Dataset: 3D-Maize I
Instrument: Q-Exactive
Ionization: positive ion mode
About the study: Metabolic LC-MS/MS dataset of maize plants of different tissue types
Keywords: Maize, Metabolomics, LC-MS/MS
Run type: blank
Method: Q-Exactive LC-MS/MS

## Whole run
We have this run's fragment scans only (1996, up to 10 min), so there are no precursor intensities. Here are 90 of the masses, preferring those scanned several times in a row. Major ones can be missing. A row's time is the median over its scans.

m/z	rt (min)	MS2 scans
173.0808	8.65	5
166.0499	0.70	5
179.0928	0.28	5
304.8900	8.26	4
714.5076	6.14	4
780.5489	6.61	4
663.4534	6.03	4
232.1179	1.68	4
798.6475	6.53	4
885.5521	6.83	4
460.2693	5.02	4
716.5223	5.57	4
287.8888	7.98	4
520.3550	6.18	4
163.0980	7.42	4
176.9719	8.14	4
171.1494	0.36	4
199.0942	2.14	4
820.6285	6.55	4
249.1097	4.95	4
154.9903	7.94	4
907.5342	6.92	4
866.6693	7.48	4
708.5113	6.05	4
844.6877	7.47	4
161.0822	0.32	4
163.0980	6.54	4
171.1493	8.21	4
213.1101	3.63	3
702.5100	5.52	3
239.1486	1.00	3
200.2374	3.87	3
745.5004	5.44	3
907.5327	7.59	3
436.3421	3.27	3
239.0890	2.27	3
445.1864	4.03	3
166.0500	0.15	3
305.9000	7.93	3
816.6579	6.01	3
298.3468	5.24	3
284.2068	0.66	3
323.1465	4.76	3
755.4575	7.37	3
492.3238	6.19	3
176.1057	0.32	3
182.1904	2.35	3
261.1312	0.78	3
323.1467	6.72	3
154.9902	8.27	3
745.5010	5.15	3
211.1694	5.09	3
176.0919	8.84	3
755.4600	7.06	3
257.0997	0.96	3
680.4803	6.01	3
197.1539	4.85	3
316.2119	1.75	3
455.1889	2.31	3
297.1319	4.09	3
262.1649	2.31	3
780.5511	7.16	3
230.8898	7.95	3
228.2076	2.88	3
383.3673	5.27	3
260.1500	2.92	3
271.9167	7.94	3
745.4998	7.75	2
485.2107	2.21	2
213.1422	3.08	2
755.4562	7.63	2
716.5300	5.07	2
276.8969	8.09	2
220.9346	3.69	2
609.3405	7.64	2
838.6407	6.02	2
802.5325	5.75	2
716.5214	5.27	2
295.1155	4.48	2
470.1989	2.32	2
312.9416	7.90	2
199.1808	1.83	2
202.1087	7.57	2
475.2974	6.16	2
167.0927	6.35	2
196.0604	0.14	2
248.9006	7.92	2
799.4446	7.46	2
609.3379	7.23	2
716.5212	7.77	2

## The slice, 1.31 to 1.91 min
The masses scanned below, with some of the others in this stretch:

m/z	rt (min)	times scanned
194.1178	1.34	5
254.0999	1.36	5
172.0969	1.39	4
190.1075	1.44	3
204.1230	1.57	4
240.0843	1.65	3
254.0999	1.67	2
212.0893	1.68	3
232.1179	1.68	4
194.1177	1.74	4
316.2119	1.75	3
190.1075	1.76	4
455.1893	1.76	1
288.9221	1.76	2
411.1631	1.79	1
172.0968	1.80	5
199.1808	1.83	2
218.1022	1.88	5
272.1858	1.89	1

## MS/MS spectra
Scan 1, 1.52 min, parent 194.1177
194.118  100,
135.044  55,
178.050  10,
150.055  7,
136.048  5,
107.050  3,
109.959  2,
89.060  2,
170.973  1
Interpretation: Composition C11H16NO2+; not identified further. Estimated probability 0.99.
Fragment ions:
- 107.050 C7H7O+ (C4H9NO lost)
- 135.044 C8H7O2+ (C3H9N lost)
- 150.055 C8H8NO2+ (C3H8 lost)
- 194.118 C11H16NO2+ precursor
Possible structures for C11H16NO2 [M]+ (probability):
- (4-carboxyphenyl)methyl-trimethylazanium, C[N+](C)(C)Cc1ccc(C(=O)O)cc1, p=15%
- C[N+](C)(C)CC(=O)c1ccc(O)cc1 (in silico), p=7%
- not listed, p=78%

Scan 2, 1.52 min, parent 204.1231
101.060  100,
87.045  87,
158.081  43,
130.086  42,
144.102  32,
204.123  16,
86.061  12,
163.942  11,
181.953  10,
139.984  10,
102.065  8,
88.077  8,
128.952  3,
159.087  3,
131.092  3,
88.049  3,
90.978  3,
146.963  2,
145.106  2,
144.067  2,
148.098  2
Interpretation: Composition C9H18NO4+; not identified further. Estimated probability 0.99. Likely class: Carboxylic acids and derivatives.
Fragment ions:
- 86.061 C4H8NO+
- 87.045 C4H7O2+
- 101.060 C5H9O2+
- 130.086 C6H12NO2+ (C3H6O2 lost)
- 144.102 C7H14NO2+ (C2H4O2 lost)
- 158.081 C7H12NO3+ (C2H6O lost)
- 204.123 C9H18NO4+ precursor

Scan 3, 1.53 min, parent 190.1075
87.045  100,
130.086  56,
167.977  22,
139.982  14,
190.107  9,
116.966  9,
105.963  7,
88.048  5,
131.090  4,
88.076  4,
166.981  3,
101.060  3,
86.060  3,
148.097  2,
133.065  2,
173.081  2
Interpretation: Composition C8H16NO4+; not identified further. Estimated probability 1.00. Likely class: Carboxylic acids and derivatives.
Fragment ions:
- 87.045 C4H7O2+
- 130.086 C6H12NO2+ (C2H4O2 lost)
- 190.107 C8H16NO4+ precursor

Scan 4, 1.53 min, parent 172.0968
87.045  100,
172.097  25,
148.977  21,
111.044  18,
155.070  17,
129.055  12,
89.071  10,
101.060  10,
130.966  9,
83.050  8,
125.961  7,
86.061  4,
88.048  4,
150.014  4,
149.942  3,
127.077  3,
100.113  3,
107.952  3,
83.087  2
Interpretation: Composition C8H14NO3+; not identified further. May be an in-source fragment. Estimated probability 0.99.
Fragment ions:
- 83.050 C5H7O+ (C3H7NO2 lost)
- 87.045 C4H7O2+ (C4H7NO lost)
- 101.060 C5H9O2+ (C3H5NO lost)
- 111.044 C6H7O2+ (C2H7NO lost)
- 129.055 C6H9O3+ (C2H5N lost)
- 155.070 C8H11O3+ (NH3 lost)
- 172.097 C8H14NO3+ precursor

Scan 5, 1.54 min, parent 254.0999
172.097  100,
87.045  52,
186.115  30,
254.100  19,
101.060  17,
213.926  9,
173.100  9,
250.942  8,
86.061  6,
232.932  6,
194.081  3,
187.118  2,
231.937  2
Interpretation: C10H17NNaO5+; most likely C10H17NO5 as [M+Na]+. No structure assigned. Estimated probability 0.91. Likely class: Carboxylic acids and derivatives. Another ion of the same compound would help confirm this.
Fragment ions:
- 87.045 C4H7O2+
- 101.060 C5H9O2+
- 172.097 C8H14NO3+ (C2H3NaO2 lost)
- 254.100 C10H17NNaO5+ precursor

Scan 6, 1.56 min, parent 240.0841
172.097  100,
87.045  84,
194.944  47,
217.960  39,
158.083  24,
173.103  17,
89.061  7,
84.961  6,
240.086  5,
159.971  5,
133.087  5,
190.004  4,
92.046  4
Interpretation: C9H15NNaO5+; most likely C9H15NO5 as [M+Na]+. No structure assigned. Estimated probability 0.92. Likely class: Carboxylic acids and derivatives. Another ion of the same compound would help confirm this.
Fragment ions:
- 87.045 C4H7O2+
- 89.061 C4H9O2+
- 133.087 C6H13O3+
- 172.097 C8H14NO3+ (CHNaO2 lost)
- 240.086 C9H15NNaO5+ precursor

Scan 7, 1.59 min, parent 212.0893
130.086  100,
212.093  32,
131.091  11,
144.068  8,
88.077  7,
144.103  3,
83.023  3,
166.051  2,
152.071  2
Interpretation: C8H15NNaO4+; most likely C8H15NO4 as [M+Na]+. No structure assigned. Estimated probability 0.95. Likely class: Carboxylic acids and derivatives.
Fragment ions:
- 130.086 C6H12NO2+ (C2H3NaO2 lost)
- 212.093 C8H15NNaO4+ precursor
Possible structures for C8H15NO4 [M+Na]+ (probability):
- CC(=O)OCCN(CCO)C(C)=O (in silico), p=20%
- 2-(2-acetyloxyethylamino)ethyl acetate, CC(=O)OCCNCCOC(C)=O, p=4%
- not listed, p=76%

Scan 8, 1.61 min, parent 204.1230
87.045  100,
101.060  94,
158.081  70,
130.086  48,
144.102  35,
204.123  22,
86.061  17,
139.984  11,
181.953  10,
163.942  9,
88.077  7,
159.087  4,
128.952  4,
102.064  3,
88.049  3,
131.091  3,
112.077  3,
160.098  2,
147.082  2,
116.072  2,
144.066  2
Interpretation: Composition C9H18NO4+; not identified further. Estimated probability 0.99. Likely class: Carboxylic acids and derivatives.
Fragment ions:
- 87.045 C4H7O2+
- 88.077 C4H10NO+
- 101.060 C5H9O2+
- 130.086 C6H12NO2+ (C3H6O2 lost)
- 144.102 C7H14NO2+ (C2H4O2 lost)
- 158.081 C7H12NO3+ (C2H6O lost)
- 204.123 C9H18NO4+ precursor

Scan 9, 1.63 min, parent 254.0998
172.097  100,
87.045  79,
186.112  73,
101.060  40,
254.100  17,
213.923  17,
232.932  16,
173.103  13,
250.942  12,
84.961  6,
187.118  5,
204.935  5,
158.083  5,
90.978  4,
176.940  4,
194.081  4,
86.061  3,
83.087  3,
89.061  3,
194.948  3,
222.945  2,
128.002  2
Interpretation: C10H17NNaO5+; most likely C10H17NO5 as [M+Na]+. No structure assigned. Estimated probability 0.91. Likely class: Carboxylic acids and derivatives. Another ion of the same compound would help confirm this.
Fragment ions:
- 87.045 C4H7O2+
- 101.060 C5H9O2+
- 158.083 C7H12NO3+ (C3H5NaO2 lost)
- 172.097 C8H14NO3+ (C2H3NaO2 lost)
- 186.112 C9H16NO3+ (CHNaO2 lost)
- 254.100 C10H17NNaO5+ precursor

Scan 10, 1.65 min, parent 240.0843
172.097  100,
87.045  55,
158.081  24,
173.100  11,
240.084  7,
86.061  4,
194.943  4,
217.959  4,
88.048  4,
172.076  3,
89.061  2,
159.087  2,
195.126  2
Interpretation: C9H15NNaO5+; most likely C9H15NO5 as [M+Na]+. No structure assigned. Estimated probability 0.92. Likely class: Carboxylic acids and derivatives. Another ion of the same compound would help confirm this.
Fragment ions:
- 86.061 C4H8NO+
- 87.045 C4H7O2+
- 158.081 C7H12NO3+ (C2H3NaO2 lost)
- 172.097 C8H14NO3+ (CHNaO2 lost)
- 240.084 C9H15NNaO5+ precursor

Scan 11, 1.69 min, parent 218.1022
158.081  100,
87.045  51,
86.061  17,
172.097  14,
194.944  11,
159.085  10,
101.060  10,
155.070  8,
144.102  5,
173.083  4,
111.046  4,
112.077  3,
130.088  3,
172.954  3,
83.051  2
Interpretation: C9H16NO5+; most likely C9H15NO5 as [M+H]+. No structure assigned. Estimated probability 0.98. Likely class: Carboxylic acids and derivatives.
Fragment ions:
- 86.061 C4H8NO+
- 87.045 C4H7O2+
- 101.060 C5H9O2+
- 144.102 C7H14NO2+ (C2H2O3 lost)
- 155.070 C8H11O3+ (CH5NO2 lost)
- 158.081 C7H12NO3+ (C2H4O2 lost)
- 172.097 C8H14NO3+ (CH2O2 lost)
Possible structures for C9H15NO5 [M+H]+ (probability):
- 2-[2-acetyloxyethyl(formyl)amino]ethyl acetate, CC(=O)OCCN(C=O)CCOC(C)=O, p=11%
- not listed, p=89%

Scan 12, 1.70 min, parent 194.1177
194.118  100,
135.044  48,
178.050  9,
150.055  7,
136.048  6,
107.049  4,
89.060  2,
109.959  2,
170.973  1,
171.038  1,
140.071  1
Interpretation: Composition C11H16NO2+; not identified further. Estimated probability 0.99.
Fragment ions:
- 107.049 C7H7O+ (C4H9NO lost)
- 135.044 C8H7O2+ (C3H9N lost)
- 150.055 C8H8NO2+ (C3H8 lost)
- 194.118 C11H16NO2+ precursor
Possible structures for C11H16NO2 [M]+ (probability):
- (4-carboxyphenyl)methyl-trimethylazanium, C[N+](C)(C)Cc1ccc(C(=O)O)cc1, p=15%
- C[N+](C)(C)CC(=O)c1ccc(O)cc1 (in silico), p=7%
- not listed, p=78%

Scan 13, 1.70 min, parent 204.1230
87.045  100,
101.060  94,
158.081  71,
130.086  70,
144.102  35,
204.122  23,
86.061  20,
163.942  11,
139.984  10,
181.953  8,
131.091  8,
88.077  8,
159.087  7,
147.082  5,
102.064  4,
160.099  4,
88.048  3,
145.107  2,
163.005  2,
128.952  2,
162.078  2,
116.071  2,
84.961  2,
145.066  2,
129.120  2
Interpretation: Composition C9H18NO4+; not identified further. Estimated probability 0.99. Likely class: Carboxylic acids and derivatives.
Fragment ions:
- 86.061 C4H8NO+
- 87.045 C4H7O2+
- 88.077 C4H10NO+
- 101.060 C5H9O2+
- 130.086 C6H12NO2+ (C3H6O2 lost)
- 144.102 C7H14NO2+ (C2H4O2 lost)
- 158.081 C7H12NO3+ (C2H6O lost)
- 204.122 C9H18NO4+ precursor

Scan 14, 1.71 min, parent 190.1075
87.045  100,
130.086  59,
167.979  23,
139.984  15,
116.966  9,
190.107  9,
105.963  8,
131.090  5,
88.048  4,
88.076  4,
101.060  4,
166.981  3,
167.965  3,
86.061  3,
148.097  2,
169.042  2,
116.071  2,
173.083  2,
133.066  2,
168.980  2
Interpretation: Composition C8H16NO4+; not identified further. Estimated probability 1.00. Likely class: Carboxylic acids and derivatives.
Fragment ions:
- 87.045 C4H7O2+
- 130.086 C6H12NO2+ (C2H4O2 lost)
- 190.107 C8H16NO4+ precursor

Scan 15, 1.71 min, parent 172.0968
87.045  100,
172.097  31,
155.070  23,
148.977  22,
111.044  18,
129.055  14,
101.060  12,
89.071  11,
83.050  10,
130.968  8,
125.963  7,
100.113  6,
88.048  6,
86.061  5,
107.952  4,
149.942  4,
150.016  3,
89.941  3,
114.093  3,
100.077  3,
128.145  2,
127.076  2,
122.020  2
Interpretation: Composition C8H14NO3+; not identified further. Estimated probability 0.99.
Fragment ions:
- 83.050 C5H7O+ (C3H7NO2 lost)
- 87.045 C4H7O2+ (C4H7NO lost)
- 100.113 C6H14N+ (C2O3 lost)
- 101.060 C5H9O2+ (C3H5NO lost)
- 111.044 C6H7O2+ (C2H7NO lost)
- 129.055 C6H9O3+ (C2H5N lost)
- 155.070 C8H11O3+ (NH3 lost)
- 172.097 C8H14NO3+ precursor

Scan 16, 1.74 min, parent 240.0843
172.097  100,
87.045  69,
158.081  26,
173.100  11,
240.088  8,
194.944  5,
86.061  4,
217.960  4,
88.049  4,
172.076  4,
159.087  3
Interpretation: C9H15NNaO5+; most likely C9H15NO5 as [M+Na]+. No structure assigned. Estimated probability 0.92. Likely class: Carboxylic acids and derivatives. Another ion of the same compound would help confirm this.
Fragment ions:
- 87.045 C4H7O2+
- 158.081 C7H12NO3+ (C2H3NaO2 lost)
- 172.097 C8H14NO3+ (CHNaO2 lost)
- 240.088 C9H15NNaO5+ precursor

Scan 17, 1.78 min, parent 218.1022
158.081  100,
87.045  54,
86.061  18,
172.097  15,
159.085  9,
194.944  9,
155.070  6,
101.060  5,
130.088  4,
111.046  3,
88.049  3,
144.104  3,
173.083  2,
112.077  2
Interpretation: C9H16NO5+; most likely C9H15NO5 as [M+H]+. No structure assigned. Estimated probability 0.98. Likely class: Carboxylic acids and derivatives.
Fragment ions:
- 86.061 C4H8NO+
- 87.045 C4H7O2+
- 101.060 C5H9O2+
- 155.070 C8H11O3+ (CH5NO2 lost)
- 158.081 C7H12NO3+ (C2H4O2 lost)
- 172.097 C8H14NO3+ (CH2O2 lost)
Possible structures for C9H15NO5 [M+H]+ (probability):
- 2-[2-acetyloxyethyl(formyl)amino]ethyl acetate, CC(=O)OCCN(C=O)CCOC(C)=O, p=11%
- not listed, p=89%

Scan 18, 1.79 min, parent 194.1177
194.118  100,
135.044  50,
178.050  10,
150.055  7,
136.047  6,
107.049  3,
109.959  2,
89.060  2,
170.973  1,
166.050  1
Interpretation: Composition C11H16NO2+; not identified further. Estimated probability 0.99.
Fragment ions:
- 107.049 C7H7O+ (C4H9NO lost)
- 135.044 C8H7O2+ (C3H9N lost)
- 150.055 C8H8NO2+ (C3H8 lost)
- 194.118 C11H16NO2+ precursor
Possible structures for C11H16NO2 [M]+ (probability):
- (4-carboxyphenyl)methyl-trimethylazanium, C[N+](C)(C)Cc1ccc(C(=O)O)cc1, p=15%
- C[N+](C)(C)CC(=O)c1ccc(O)cc1 (in silico), p=7%
- not listed, p=78%

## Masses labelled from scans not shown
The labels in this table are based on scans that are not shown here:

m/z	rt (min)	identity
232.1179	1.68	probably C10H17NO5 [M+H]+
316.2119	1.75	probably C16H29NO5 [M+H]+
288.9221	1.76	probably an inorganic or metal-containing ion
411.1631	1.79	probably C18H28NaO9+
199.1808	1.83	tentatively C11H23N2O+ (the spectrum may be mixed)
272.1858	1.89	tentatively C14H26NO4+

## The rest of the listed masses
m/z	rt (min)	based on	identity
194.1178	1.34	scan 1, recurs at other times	C11H16NO2+ (perhaps background, or a peak's tail)
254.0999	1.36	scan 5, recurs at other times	probably C10H17NO5 [M+Na]+ (perhaps background, or a peak's tail)
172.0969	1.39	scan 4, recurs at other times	C8H14NO3+ (perhaps background, or a peak's tail)
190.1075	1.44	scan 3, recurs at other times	C8H16NO4+ (perhaps background, or a peak's tail)
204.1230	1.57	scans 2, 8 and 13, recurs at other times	C9H18NO4+ (perhaps background, or a peak's tail)
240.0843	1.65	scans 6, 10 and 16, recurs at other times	probably C9H15NO5 [M+Na]+ (perhaps background, or a peak's tail)
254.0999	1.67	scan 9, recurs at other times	probably C10H17NO5 [M+Na]+ (perhaps background, or a peak's tail)
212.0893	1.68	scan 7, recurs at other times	probably C8H15NO4 [M+Na]+ (perhaps background, or a peak's tail)
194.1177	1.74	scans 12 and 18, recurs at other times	C11H16NO2+ (perhaps background, or a peak's tail)
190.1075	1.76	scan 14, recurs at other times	C8H16NO4+ (perhaps background, or a peak's tail)
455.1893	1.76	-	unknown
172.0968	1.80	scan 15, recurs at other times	C8H14NO3+ (perhaps background, or a peak's tail)
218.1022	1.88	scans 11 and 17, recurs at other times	probably C9H15NO5 [M+H]+ (perhaps background, or a peak's tail)